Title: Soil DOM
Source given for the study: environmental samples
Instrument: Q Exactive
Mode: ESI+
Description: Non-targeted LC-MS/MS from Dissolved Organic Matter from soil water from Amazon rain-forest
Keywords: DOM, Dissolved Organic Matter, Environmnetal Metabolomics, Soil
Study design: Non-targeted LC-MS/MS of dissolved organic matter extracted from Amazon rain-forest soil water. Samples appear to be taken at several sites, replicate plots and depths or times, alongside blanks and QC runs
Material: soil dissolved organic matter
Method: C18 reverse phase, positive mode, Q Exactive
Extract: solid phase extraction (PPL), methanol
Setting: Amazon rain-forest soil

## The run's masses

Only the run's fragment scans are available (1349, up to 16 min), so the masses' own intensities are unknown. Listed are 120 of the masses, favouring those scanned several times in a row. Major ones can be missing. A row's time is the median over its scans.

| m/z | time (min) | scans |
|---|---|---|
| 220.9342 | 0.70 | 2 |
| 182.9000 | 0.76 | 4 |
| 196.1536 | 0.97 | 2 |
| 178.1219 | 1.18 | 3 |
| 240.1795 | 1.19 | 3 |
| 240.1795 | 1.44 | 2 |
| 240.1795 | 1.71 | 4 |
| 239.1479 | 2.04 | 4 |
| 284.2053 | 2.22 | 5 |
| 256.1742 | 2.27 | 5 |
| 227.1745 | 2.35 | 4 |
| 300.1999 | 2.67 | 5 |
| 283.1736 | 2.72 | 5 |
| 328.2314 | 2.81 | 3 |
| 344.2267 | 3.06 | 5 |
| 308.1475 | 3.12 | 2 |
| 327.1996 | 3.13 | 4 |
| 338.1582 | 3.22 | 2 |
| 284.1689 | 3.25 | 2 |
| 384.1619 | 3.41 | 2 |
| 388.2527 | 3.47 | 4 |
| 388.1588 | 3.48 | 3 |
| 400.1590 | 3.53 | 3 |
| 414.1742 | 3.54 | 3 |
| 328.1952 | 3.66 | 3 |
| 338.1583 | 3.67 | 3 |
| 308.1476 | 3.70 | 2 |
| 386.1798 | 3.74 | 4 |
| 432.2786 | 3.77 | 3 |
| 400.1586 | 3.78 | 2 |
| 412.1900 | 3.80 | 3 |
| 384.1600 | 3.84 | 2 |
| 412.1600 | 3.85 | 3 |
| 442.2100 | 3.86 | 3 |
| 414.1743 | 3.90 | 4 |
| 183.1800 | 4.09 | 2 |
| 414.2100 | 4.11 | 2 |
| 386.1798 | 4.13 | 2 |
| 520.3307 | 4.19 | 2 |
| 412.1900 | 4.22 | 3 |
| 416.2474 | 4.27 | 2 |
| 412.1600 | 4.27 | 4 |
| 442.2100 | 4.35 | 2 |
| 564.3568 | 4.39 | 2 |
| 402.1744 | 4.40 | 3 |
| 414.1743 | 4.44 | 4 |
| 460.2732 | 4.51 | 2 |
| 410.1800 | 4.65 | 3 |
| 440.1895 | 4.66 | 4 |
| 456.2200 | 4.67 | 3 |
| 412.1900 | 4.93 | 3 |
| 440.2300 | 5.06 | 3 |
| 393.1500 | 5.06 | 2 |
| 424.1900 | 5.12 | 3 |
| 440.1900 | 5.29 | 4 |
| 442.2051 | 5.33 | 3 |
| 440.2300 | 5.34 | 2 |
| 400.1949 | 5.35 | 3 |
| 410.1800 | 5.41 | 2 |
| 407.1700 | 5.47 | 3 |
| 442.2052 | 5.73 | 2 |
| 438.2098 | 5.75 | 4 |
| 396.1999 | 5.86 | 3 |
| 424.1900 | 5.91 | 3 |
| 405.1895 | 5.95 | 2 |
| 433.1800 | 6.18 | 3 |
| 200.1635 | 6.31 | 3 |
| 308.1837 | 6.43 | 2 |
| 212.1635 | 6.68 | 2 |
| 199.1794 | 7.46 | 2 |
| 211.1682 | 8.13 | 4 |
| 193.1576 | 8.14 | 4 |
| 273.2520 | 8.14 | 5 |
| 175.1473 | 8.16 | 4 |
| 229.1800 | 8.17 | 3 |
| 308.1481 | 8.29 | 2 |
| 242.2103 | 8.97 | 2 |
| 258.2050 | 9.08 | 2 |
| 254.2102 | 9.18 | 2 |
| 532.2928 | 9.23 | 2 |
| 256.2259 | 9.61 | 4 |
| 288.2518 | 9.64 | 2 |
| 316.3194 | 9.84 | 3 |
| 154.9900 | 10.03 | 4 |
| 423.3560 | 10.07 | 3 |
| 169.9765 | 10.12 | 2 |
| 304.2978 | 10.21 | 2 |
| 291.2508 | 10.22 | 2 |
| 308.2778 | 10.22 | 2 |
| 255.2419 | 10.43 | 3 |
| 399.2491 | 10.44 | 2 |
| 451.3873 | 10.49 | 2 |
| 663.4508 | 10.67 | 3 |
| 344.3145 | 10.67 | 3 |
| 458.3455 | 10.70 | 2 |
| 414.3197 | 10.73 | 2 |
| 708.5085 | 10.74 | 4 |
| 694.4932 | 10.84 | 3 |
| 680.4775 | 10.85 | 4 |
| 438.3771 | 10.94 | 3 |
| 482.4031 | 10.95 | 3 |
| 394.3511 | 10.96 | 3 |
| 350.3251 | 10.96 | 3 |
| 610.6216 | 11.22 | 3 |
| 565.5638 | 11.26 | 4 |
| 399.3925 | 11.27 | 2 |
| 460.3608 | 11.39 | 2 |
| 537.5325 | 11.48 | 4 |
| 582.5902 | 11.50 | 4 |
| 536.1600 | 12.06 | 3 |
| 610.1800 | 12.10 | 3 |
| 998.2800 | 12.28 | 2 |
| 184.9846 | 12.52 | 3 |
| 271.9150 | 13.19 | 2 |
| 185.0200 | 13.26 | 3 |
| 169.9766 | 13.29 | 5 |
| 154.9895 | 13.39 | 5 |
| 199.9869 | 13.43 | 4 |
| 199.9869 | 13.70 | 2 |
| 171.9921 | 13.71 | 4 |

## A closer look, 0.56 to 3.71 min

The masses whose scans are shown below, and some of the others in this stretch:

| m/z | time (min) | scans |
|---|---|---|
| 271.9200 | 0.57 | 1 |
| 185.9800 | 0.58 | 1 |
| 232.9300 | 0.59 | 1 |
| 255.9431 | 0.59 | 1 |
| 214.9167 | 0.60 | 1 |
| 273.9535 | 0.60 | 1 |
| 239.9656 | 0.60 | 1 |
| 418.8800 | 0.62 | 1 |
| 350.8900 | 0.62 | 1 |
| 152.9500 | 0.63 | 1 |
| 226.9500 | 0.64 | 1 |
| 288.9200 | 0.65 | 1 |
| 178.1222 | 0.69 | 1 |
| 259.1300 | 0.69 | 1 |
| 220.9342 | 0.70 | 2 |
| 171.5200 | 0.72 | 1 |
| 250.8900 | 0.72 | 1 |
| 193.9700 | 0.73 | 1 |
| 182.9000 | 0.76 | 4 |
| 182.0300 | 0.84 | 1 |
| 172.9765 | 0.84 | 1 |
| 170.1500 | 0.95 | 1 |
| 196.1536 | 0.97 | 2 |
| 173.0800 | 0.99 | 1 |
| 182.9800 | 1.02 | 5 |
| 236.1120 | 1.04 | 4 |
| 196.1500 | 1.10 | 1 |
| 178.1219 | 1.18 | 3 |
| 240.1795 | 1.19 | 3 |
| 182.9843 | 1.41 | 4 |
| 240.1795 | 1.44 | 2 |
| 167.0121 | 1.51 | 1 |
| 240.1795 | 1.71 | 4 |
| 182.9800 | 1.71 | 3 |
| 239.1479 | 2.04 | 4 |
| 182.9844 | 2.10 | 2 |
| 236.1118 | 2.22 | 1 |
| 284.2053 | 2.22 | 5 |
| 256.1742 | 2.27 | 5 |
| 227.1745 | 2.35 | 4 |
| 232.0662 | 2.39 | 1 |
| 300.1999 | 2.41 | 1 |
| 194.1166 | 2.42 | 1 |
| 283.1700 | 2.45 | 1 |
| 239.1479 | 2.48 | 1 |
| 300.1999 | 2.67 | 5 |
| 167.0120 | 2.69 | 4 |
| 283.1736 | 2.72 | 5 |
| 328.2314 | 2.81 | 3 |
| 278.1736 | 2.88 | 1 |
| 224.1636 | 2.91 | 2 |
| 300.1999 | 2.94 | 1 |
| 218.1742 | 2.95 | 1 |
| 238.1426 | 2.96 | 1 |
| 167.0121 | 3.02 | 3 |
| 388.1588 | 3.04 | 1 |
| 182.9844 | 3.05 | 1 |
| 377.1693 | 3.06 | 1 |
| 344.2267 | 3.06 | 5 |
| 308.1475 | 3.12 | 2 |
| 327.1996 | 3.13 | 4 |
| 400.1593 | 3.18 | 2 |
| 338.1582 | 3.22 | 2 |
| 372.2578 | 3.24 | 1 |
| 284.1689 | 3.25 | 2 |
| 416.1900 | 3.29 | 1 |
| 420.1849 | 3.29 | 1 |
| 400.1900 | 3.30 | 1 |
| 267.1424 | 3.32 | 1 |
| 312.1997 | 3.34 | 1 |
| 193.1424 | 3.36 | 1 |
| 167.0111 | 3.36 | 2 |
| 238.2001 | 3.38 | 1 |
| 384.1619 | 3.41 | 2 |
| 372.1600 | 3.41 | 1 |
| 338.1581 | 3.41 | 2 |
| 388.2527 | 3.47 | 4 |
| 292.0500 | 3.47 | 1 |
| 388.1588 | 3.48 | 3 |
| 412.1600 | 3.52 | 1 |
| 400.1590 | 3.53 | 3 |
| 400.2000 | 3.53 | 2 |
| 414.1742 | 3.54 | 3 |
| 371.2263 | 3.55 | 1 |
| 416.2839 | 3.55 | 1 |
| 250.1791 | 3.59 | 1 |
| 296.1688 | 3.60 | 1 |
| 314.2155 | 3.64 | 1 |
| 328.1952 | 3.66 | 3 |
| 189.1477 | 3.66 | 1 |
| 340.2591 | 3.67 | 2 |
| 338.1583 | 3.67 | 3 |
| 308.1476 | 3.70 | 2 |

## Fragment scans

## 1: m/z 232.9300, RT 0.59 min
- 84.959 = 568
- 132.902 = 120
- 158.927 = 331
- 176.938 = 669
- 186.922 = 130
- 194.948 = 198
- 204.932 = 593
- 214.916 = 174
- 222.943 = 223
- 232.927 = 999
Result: Reads as inorganic or metal-containing ion.

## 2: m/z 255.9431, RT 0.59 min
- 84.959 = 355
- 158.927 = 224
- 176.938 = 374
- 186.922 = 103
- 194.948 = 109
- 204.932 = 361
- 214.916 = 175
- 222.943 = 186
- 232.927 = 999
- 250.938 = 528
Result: Reads as inorganic or metal-containing ion.

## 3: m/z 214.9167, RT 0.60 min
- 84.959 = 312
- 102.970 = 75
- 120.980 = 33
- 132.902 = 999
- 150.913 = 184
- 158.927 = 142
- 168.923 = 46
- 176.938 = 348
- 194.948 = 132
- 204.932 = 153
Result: Reads as inorganic or metal-containing ion.

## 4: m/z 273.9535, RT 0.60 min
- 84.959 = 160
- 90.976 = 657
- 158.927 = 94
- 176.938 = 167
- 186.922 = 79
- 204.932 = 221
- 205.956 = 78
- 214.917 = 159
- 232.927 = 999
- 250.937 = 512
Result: Reads as inorganic or metal-containing ion.

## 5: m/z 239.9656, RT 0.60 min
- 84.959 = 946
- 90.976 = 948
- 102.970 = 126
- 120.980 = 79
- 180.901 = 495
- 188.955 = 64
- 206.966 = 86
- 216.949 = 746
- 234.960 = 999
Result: Reads as inorganic or metal-containing ion.

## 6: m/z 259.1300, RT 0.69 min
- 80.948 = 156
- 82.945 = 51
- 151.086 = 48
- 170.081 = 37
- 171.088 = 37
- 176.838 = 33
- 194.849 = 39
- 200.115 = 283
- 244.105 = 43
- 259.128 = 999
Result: Low-mass fragments fit 170.081 C8H12NO3+, 151.086 C8H11N2O+. No confident formula. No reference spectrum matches.

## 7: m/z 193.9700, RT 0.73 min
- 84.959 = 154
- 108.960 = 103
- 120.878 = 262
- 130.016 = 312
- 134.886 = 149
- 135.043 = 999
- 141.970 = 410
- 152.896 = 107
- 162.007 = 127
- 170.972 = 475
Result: Reads as inorganic or metal-containing ion.

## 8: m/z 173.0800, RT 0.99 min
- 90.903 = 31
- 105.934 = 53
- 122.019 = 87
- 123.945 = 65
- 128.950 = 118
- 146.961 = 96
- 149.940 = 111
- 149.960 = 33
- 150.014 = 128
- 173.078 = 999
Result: Reads as inorganic or metal-containing ion. This scan alone may not settle the call.

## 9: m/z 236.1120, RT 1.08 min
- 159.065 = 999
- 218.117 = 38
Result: [M+NH4]+ of C9H14O6, probably triacetin, CC(=O)OCC(COC(C)=O)OC(C)=O.
Possible structures for C9H14O6 [M+NH4]+ (probability):
triacetin, CC(=O)OCC(COC(C)=O)OC(C)=O, p=0.81
1,1-diacetyloxypropan-2-yl acetate, CC(=O)OC(C)C(OC(C)=O)OC(C)=O, p=0.04
something else, p=0.15
Peaks:
159.065 = C7H11O4+ (C2H7NO2 lost)

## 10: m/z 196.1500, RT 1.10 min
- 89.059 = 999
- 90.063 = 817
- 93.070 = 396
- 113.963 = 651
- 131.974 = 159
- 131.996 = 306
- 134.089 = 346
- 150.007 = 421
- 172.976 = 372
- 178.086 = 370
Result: No confident formula. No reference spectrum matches.

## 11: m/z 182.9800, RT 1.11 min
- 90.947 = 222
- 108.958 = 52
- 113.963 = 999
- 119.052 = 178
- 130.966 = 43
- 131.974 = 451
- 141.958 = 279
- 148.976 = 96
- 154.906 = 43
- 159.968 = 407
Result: Reads as inorganic or metal-containing ion.

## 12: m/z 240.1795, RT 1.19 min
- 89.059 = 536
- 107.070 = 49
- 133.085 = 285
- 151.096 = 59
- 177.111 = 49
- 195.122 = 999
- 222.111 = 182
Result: [M+NH4]+ of C10H22O5, probably 3,6,9,12-Tetraoxatetradecan-1-ol, CCOCCOCCOCCOCCO.
Possible structures for C10H22O5 [M+NH4]+ (probability):
3,6,9,12-Tetraoxatetradecan-1-ol, CCOCCOCCOCCOCCO, p=0.72
something else, p=0.28
Peaks:
89.059 = C4H9O2+
107.070 = C4H11O3+ (*OCCOCCO)
151.096 = C6H15O4+ (*OCCOCCOCCO)
177.111 = C8H17O4+
195.122 = C8H19O5+ (C2H7N lost)

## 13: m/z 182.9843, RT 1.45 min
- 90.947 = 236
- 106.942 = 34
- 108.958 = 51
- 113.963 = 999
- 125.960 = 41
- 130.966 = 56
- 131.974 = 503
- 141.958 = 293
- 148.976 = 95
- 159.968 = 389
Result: Reads as iron adduct ion (FeC5H7N2O2+).

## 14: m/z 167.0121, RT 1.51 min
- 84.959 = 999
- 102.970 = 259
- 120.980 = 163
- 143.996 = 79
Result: Reads as inorganic or metal-containing ion.

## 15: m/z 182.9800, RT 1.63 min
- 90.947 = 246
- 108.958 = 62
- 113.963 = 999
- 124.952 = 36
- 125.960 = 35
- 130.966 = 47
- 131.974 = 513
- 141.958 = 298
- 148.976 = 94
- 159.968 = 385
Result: Reads as inorganic or metal-containing ion.

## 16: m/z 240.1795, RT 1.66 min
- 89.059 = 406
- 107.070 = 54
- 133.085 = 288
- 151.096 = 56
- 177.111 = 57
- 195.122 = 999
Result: [M+NH4]+ of C10H22O5, probably 3,6,9,12-Tetraoxatetradecan-1-ol, CCOCCOCCOCCOCCO. Likely class: Organooxygen compounds.
Possible structures for C10H22O5 [M+NH4]+ (probability):
3,6,9,12-Tetraoxatetradecan-1-ol, CCOCCOCCOCCOCCO, p=0.73
something else, p=0.27
Peaks:
89.059 = C4H9O2+
107.070 = C4H11O3+ (*OCCOCCO)
151.096 = C6H15O4+ (*OCCOCCOCCO)
177.111 = C8H17O4+
195.122 = C8H19O5+ (C2H7N lost)

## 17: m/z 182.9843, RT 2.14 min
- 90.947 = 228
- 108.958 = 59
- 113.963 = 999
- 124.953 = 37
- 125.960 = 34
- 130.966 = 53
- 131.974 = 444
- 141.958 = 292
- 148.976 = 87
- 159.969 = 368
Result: Reads as inorganic or metal-containing ion.

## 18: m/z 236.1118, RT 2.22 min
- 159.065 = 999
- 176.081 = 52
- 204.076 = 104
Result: [M+NH4]+ of C9H14O6, probably triacetin, CC(=O)OCC(COC(C)=O)OC(C)=O.
Possible structures for C9H14O6 [M+NH4]+ (probability):
triacetin, CC(=O)OCC(COC(C)=O)OC(C)=O, p=0.79
1,1-diacetyloxypropan-2-yl acetate, CC(=O)OC(C)C(OC(C)=O)OC(C)=O, p=0.04
something else, p=0.17
Peaks:
159.065 = C7H11O4+ (C2H7NO2 lost)

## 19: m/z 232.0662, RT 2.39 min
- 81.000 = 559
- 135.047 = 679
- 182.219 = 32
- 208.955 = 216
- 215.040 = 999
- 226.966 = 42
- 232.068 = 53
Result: C6H18NO4S2+; most likely C6H14O4S2 as [M+NH4]+. No structure assigned. Likely class: Sulfonyls.
Possible structures for C6H14O4S2 [M+NH4]+ (probability):
1,4-bis(methylsulfonyl)butane, CS(=O)(=O)CCCCS(C)(=O)=O, p=0.19
2,3-bis(methylsulfonyl)butane, CC(C(C)S(C)(=O)=O)S(C)(=O)=O, p=0.11
something else, p=0.70
Peaks:
81.000 = CH5O2S+
135.047 = C5H11O2S+
215.040 = C6H15O4S2+ (NH3 lost)
232.068 = C6H18NO4S2+ (precursor)

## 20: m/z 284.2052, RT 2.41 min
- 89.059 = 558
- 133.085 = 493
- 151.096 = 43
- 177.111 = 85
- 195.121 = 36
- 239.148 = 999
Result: [M+NH4]+ of C12H26O6; best candidate, uncertain: 3,6,9,12,15-Pentaoxaheptadecan-1-ol, CCOCCOCCOCCOCCOCCO. Likely class: Organooxygen compounds.
Possible structures for C12H26O6 [M+NH4]+ (probability):
3,6,9,12,15-Pentaoxaheptadecan-1-ol, CCOCCOCCOCCOCCOCCO, p=0.55
something else, p=0.45
Peaks:
89.059 = C4H9O2+
133.085 = C6H13O3+
151.096 = C6H15O4+
239.148 = C10H23O6+ (C2H7N lost)

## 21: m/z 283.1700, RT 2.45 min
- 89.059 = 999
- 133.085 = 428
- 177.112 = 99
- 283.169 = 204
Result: Low-mass fragments fit 133.085 C6H13O3+, 89.059 C4H9O2+. Commonly read as 133.085 (polyethylene glycol unit), 89.059 (polyethylene glycol unit), though other structures fit. No confident formula. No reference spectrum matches.

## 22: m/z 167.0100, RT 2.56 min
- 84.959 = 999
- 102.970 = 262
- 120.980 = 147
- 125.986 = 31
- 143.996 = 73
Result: Reads as calcium adduct ion (CaC3H8N2O2Na+).

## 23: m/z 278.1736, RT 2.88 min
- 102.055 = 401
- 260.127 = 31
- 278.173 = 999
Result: Ion formula probably C16H24NO3+.
Peaks:
102.055 = C4H8NO2+
278.173 = C16H24NO3+ (precursor)

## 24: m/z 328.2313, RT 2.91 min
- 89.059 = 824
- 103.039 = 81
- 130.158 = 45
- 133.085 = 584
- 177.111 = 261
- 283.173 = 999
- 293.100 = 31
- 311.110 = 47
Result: [M+NH4]+ of C14H30O7; best candidate, uncertain: CCOCCOCCOCCOCCOCCOCCO. Likely class: Organooxygen compounds.
Possible structures for C14H30O7 [M+NH4]+ (probability):
CCOCCOCCOCCOCCOCCOCCO, p=0.63
something else, p=0.37
Peaks:
89.059 = C4H9O2+
103.039 = C4H7O3+
133.085 = C6H13O3+
177.111 = C8H17O4+
283.173 = C12H27O7+ (C2H7N lost)

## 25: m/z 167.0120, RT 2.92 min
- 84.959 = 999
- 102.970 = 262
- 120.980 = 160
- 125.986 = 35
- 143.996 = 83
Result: Reads as inorganic or metal-containing ion.

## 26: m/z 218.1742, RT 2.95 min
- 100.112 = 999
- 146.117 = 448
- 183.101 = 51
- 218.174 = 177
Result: C11H24NO3+; most likely C11H23NO3 as [M+H]+. No structure assigned. Likely class: Carboxylic acids and derivatives.
Peaks:
100.112 = C6H14N+
146.117 = C7H16NO2+ (C4H8O lost)
218.174 = C11H24NO3+ (precursor)

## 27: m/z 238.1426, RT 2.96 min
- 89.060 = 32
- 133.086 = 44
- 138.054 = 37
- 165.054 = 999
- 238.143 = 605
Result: The ion is C13H20NO3+. Likely class: Benzene and substituted derivatives.
Peaks:
165.054 = C9H9O3+ (C4H11N lost)
238.143 = C13H20NO3+ (precursor)

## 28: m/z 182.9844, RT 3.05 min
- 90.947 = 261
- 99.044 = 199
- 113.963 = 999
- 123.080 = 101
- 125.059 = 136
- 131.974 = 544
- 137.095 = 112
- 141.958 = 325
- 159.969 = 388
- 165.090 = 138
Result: Reads as iron adduct ion (FeC5H7N2O2+). This scan alone may not settle the call.

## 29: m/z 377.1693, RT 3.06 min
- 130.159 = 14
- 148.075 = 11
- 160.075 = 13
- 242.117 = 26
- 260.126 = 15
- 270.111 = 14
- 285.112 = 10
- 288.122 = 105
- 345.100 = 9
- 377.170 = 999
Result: Ion formula probably C19H25N2O6+.
Peaks:
148.075 = C9H10NO+
160.075 = C10H10NO+
242.117 = C15H16NO2+
260.126 = C15H18NO3+
270.111 = C16H16NO3+
285.112 = C17H17O4+ (C2H8N2O2 lost)
288.122 = C16H18NO4+ (C3H7NO2 lost)
377.170 = C19H25N2O6+ (precursor)

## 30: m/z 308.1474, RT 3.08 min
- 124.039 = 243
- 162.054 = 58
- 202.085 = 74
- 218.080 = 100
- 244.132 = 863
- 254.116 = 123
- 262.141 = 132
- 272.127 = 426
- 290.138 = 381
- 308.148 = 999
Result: C16H22NO5+; most likely C16H21NO5 as [M+H]+. No structure assigned.
Peaks:
124.039 = C6H6NO2+
162.054 = C9H8NO2+
202.085 = C12H12NO2+
218.080 = C12H12NO3+ (C4H10O2 lost)
244.132 = C15H18NO2+ (CH2O2 + H2O lost)
254.116 = C16H16NO2+ (3 H2O lost)
272.127 = C16H18NO3+ (2 H2O lost)
290.138 = C16H20NO4+ (H2O lost)
308.148 = C16H22NO5+ (precursor)

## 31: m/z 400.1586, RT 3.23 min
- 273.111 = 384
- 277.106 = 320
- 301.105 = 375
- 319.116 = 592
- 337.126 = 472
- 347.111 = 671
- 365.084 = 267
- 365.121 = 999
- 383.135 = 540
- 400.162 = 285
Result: C18H26NO9+; most likely C18H22O9 as [M+NH4]+. No structure assigned.
Peaks:
273.111 = C16H17O4+
277.106 = C15H17O5+
301.105 = C17H17O5+
319.116 = C17H19O6+
337.126 = C17H21O7+ (CH5NO2 lost)
347.111 = C18H19O7+ (2 H2O + NH3 lost)
365.121 = C18H21O8+ (H2O + NH3 lost)
400.162 = C18H26NO9+ (precursor)

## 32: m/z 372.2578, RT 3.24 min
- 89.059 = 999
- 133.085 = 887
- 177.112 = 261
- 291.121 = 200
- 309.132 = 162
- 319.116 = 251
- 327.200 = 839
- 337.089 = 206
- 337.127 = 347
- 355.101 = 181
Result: C16H38NO8+; most likely C16H34O8 as [M+NH4]+. No structure assigned. This scan alone may not settle the call.
Peaks:
89.059 = C4H9O2+
133.085 = C6H13O3+
177.112 = C8H17O4+
327.200 = C14H31O8+ (C2H7N lost)

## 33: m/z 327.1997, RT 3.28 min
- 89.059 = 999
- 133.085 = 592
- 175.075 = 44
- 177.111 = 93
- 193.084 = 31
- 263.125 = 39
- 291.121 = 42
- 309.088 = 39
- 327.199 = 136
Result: Tentatively heptaethylene glycol, OCCOCCOCCOCCOCCOCCOCCO or a related isomer (C14H30O8, [M+H]+).
Possible structures for C14H30O8 [M+H]+ (probability):
heptaethylene glycol, OCCOCCOCCOCCOCCOCCOCCO, p=0.14
something else, p=0.86
Peaks:
89.059 = C4H9O2+
133.085 = C6H13O3+
175.075 = C11H11O2+
177.111 = C8H17O4+
327.199 = C14H31O8+ (precursor)

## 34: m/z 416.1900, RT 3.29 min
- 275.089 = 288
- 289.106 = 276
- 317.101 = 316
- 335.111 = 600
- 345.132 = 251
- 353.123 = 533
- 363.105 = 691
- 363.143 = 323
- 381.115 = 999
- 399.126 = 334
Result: C19H30NO9+; most likely C19H26O9 as [M+NH4]+. No structure assigned.
Peaks:
289.106 = C16H17O5+
317.101 = C17H17O6+
335.111 = C17H19O7+
345.132 = C19H21O6+
353.123 = C17H21O8+
363.143 = C19H23O7+ (2 H2O + NH3 lost)

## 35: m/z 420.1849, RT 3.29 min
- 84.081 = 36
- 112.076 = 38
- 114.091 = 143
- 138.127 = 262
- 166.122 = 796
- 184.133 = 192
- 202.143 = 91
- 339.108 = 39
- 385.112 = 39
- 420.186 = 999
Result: Ion formula probably C18H30NO10+. Another ion of the same compound would help confirm this.
Peaks:
84.081 = C5H10N+
112.076 = C6H10NO+
114.091 = C6H12NO+
138.127 = C9H16N+
166.122 = C10H16NO+
184.133 = C10H18NO2+
202.143 = C10H20NO3+
420.186 = C18H30NO10+ (precursor)

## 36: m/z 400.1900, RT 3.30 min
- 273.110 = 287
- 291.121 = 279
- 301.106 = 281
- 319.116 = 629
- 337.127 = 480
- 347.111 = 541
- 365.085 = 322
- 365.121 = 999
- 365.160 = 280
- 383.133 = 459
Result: Reads as metal adduct ion.

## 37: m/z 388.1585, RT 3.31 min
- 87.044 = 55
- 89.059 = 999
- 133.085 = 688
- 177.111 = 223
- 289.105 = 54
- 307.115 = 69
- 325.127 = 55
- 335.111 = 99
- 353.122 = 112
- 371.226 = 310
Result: C17H26NO9+; most likely C17H22O9 as [M+NH4]+. No structure assigned.
Peaks:
87.044 = C4H7O2+
89.059 = C4H9O2+
133.085 = C6H13O3+
177.111 = C8H17O4+
289.105 = C16H17O5+
307.115 = C16H19O6+
325.127 = C16H21O7+ (CH5NO2 lost)
335.111 = C17H19O7+ (2 H2O + NH3 lost)
353.122 = C17H21O8+ (H2O + NH3 lost)

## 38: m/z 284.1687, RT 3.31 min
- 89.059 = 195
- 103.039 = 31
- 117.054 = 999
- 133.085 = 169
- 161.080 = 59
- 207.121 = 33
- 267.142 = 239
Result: [M+NH4]+ of C11H22O7; best candidate, uncertain: COC(=O)COCCOCCOCCOCCO. Likely class: Carboxylic acids and derivatives.
Possible structures for C11H22O7 [M+NH4]+ (probability):
COC(=O)COCCOCCOCCOCCO, p=0.69
something else, p=0.31
Peaks:
89.059 = C4H9O2+
117.054 = C5H9O3+
133.085 = C6H13O3+
267.142 = C11H23O7+ (NH3 lost)

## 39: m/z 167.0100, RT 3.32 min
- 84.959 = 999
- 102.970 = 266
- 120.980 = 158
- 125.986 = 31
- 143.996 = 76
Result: Reads as calcium adduct ion (CaC3H8N2O2Na+).

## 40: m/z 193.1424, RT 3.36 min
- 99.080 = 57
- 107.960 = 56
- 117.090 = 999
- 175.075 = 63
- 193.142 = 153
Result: C9H21O4+; most likely C9H20O4 as [M+H]+. No structure assigned. Likely class: Organooxygen compounds.
Peaks:
99.080 = C6H11O+
117.090 = C6H13O2+ (C3H8O2 lost)
193.142 = C9H21O4+ (precursor)

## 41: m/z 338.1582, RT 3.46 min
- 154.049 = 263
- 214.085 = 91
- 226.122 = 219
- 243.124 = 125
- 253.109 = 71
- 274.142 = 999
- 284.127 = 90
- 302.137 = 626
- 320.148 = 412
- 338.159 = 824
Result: C17H24NO6+; most likely C17H23NO6 as [M+H]+. No structure assigned.
Peaks:
154.049 = C7H8NO3+
226.122 = C15H16NO+
243.124 = C15H17NO2+•
274.142 = C16H20NO3+ (CH2O2 + H2O lost)
284.127 = C17H18NO3+ (3 H2O lost)
302.137 = C17H20NO4+ (2 H2O lost)
320.148 = C17H22NO5+ (H2O lost)
338.159 = C17H24NO6+ (precursor)

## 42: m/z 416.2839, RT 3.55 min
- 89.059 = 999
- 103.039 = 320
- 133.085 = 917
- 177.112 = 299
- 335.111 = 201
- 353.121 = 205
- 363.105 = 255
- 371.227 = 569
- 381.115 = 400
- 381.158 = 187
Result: C18H42NO9+; most likely C18H38O9 as [M+NH4]+. No structure assigned. Likely class: Organooxygen compounds.
Peaks:
89.059 = C4H9O2+
103.039 = C4H7O3+
133.085 = C6H13O3+
177.112 = C8H17O4+
371.227 = C16H35O9+ (C2H7N lost)

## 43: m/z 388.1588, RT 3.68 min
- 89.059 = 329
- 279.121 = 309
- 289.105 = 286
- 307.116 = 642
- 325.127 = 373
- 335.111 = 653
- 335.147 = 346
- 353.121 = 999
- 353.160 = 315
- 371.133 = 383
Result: C17H26NO9+; most likely C17H22O9 as [M+NH4]+. No structure assigned. Likely class: Prenol lipids.
Peaks:
89.059 = C4H9O2+
279.121 = C15H19O5+
289.105 = C16H17O5+
307.116 = C16H19O6+
325.127 = C16H21O7+ (CH5NO2 lost)
335.111 = C17H19O7+ (2 H2O + NH3 lost)
353.121 = C17H21O8+ (H2O + NH3 lost)
371.133 = C17H23O9+ (NH3 lost)

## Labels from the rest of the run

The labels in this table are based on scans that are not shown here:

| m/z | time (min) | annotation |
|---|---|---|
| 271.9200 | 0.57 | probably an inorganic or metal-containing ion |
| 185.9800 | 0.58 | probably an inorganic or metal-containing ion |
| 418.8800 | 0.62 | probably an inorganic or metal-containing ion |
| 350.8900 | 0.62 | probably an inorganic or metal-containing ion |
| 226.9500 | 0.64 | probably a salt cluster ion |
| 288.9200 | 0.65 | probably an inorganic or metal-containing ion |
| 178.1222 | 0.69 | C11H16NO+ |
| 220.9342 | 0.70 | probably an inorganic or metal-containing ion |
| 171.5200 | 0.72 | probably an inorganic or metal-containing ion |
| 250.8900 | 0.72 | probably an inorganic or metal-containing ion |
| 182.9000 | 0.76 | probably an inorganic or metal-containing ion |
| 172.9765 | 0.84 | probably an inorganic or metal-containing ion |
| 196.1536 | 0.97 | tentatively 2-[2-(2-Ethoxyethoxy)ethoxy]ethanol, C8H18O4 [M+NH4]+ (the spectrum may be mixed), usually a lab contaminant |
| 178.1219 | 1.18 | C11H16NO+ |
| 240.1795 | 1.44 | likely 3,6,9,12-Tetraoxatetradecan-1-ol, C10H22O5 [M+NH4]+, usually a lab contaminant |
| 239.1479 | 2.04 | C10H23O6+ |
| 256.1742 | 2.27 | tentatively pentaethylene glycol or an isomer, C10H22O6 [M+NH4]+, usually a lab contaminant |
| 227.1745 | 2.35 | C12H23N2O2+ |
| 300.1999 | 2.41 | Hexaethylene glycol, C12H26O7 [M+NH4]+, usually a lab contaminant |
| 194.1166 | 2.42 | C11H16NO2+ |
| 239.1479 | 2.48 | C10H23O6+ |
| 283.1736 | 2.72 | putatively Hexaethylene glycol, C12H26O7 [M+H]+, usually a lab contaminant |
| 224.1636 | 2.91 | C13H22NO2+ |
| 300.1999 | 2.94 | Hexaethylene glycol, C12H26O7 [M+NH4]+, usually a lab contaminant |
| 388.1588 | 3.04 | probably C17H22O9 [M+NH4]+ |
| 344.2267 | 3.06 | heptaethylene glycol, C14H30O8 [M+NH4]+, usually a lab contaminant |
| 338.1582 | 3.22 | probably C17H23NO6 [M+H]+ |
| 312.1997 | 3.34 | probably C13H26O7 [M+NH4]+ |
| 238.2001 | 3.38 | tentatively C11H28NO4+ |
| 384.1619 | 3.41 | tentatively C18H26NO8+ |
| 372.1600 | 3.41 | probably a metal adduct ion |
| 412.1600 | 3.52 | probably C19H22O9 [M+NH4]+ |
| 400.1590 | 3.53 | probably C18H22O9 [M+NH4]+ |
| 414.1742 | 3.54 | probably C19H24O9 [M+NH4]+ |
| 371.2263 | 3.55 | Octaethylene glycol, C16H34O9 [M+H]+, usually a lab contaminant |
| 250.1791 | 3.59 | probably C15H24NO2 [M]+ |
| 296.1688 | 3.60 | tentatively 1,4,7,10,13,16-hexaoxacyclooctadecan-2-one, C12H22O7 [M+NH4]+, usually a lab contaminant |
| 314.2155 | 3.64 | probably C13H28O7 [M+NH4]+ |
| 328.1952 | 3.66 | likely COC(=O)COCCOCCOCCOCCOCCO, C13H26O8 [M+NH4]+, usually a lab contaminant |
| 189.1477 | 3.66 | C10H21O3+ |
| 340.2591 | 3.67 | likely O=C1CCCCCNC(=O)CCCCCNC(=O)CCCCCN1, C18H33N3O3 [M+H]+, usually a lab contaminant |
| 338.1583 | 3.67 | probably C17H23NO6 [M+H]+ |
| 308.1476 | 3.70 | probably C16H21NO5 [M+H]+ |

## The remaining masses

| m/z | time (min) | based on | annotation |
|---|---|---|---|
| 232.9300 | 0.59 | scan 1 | probably an inorganic or metal-containing ion |
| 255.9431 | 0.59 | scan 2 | probably an inorganic or metal-containing ion |
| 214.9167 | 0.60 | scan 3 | probably an inorganic or metal-containing ion |
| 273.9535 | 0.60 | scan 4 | probably an inorganic or metal-containing ion |
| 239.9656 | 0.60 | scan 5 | probably an inorganic or metal-containing ion |
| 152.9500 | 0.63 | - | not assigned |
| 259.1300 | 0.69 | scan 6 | not assigned |
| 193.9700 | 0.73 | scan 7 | probably an inorganic or metal-containing ion |
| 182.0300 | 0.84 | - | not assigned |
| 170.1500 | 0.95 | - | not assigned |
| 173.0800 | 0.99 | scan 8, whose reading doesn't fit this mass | not assigned |
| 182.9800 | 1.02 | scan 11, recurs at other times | probably an inorganic or metal-containing ion (perhaps background, or a peak's tail) |
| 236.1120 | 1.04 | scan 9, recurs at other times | likely triacetin, C9H14O6 [M+NH4]+ (perhaps background, or a peak's tail) |
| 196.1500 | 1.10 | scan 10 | not assigned |
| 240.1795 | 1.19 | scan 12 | likely 3,6,9,12-Tetraoxatetradecan-1-ol, C10H22O5 [M+NH4]+, usually a lab contaminant |
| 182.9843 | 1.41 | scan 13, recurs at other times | probably an iron adduct ion (perhaps background, or a peak's tail) |
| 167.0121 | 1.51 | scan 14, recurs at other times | probably an inorganic or metal-containing ion (perhaps background, or a peak's tail) |
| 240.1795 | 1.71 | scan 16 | likely 3,6,9,12-Tetraoxatetradecan-1-ol, C10H22O5 [M+NH4]+, usually a lab contaminant |
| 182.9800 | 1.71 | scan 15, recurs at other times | probably an inorganic or metal-containing ion (perhaps background, or a peak's tail) |
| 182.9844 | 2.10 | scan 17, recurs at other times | probably an inorganic or metal-containing ion (perhaps background, or a peak's tail) |
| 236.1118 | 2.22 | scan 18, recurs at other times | likely triacetin, C9H14O6 [M+NH4]+ (perhaps background, or a peak's tail) |
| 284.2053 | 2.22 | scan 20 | tentatively 3,6,9,12,15-Pentaoxaheptadecan-1-ol, C12H26O6 [M+NH4]+, usually a lab contaminant |
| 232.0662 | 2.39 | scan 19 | probably C6H14O4S2 [M+NH4]+ |
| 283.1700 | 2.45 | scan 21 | not assigned |
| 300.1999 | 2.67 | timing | probably [M+NH4]+ of the molecule that gives 283.1736 (putatively Hexaethylene glycol), usually a lab contaminant |
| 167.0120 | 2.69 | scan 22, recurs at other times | probably a calcium adduct ion (perhaps background, or a peak's tail) |
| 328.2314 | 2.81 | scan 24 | tentatively CCOCCOCCOCCOCCOCCOCCO, C14H30O7 [M+NH4]+, usually a lab contaminant |
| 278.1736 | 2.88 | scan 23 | tentatively C16H24NO3+ |
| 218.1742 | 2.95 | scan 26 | probably C11H23NO3 [M+H]+ |
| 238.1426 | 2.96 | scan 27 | C13H20NO3+ |
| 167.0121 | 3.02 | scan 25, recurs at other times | probably an inorganic or metal-containing ion (perhaps background, or a peak's tail) |
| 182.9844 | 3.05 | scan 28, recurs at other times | probably an iron adduct ion (perhaps background, or a peak's tail) |
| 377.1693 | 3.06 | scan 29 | tentatively C19H25N2O6+ |
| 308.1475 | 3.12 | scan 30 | probably C16H21NO5 [M+H]+ |
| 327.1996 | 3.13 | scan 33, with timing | probably [M+H]+ of the molecule that gives 344.2267 (heptaethylene glycol), usually a lab contaminant |
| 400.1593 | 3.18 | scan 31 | probably C18H22O9 [M+NH4]+ |
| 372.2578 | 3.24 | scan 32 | probably C16H34O8 [M+NH4]+ |
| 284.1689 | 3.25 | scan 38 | tentatively COC(=O)COCCOCCOCCOCCO, C11H22O7 [M+NH4]+, usually a lab contaminant |
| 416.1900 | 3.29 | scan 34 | probably C19H26O9 [M+NH4]+ |
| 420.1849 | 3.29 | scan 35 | tentatively C18H30NO10+ |
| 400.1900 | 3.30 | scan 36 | probably a metal adduct ion |
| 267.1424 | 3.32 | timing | probably [M+H]+ of the molecule that gives 284.1689 (tentatively COC(=O)COCCOCCOCCOCCO), usually a lab contaminant |
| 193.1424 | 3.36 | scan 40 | probably C9H20O4 [M+H]+ |
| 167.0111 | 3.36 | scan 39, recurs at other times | probably a calcium adduct ion (perhaps background, or a peak's tail) |
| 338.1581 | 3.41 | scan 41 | probably C17H23NO6 [M+H]+ |
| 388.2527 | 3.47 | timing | probably [M+NH4]+ of the molecule that gives 371.2263 (Octaethylene glycol), usually a lab contaminant |
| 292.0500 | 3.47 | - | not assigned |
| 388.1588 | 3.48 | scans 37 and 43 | probably C17H22O9 [M+NH4]+ |
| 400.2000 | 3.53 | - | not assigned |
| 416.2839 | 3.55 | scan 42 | probably C18H38O9 [M+NH4]+ |

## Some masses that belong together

- At 2.72 min, 2 masses probably come from one molecule, putatively Hexaethylene glycol (C12H26O7), usually a lab contaminant: 283.1736 [M+H]+ and 300.1999 [M+NH4]+.
- At 3.06 min, 2 masses probably come from one molecule, heptaethylene glycol (C14H30O8), usually a lab contaminant: 344.2267 [M+NH4]+ and 327.1996 [M+H]+.
- At 3.25 min, 2 masses probably come from one molecule, tentatively COC(=O)COCCOCCOCCOCCO (C11H22O7), usually a lab contaminant: 284.1689 [M+NH4]+ and 267.1424 [M+H]+.
- At 3.55 min, 2 masses probably come from one molecule, Octaethylene glycol (C16H34O9), usually a lab contaminant: 371.2263 [M+H]+ and 388.2527 [M+NH4]+.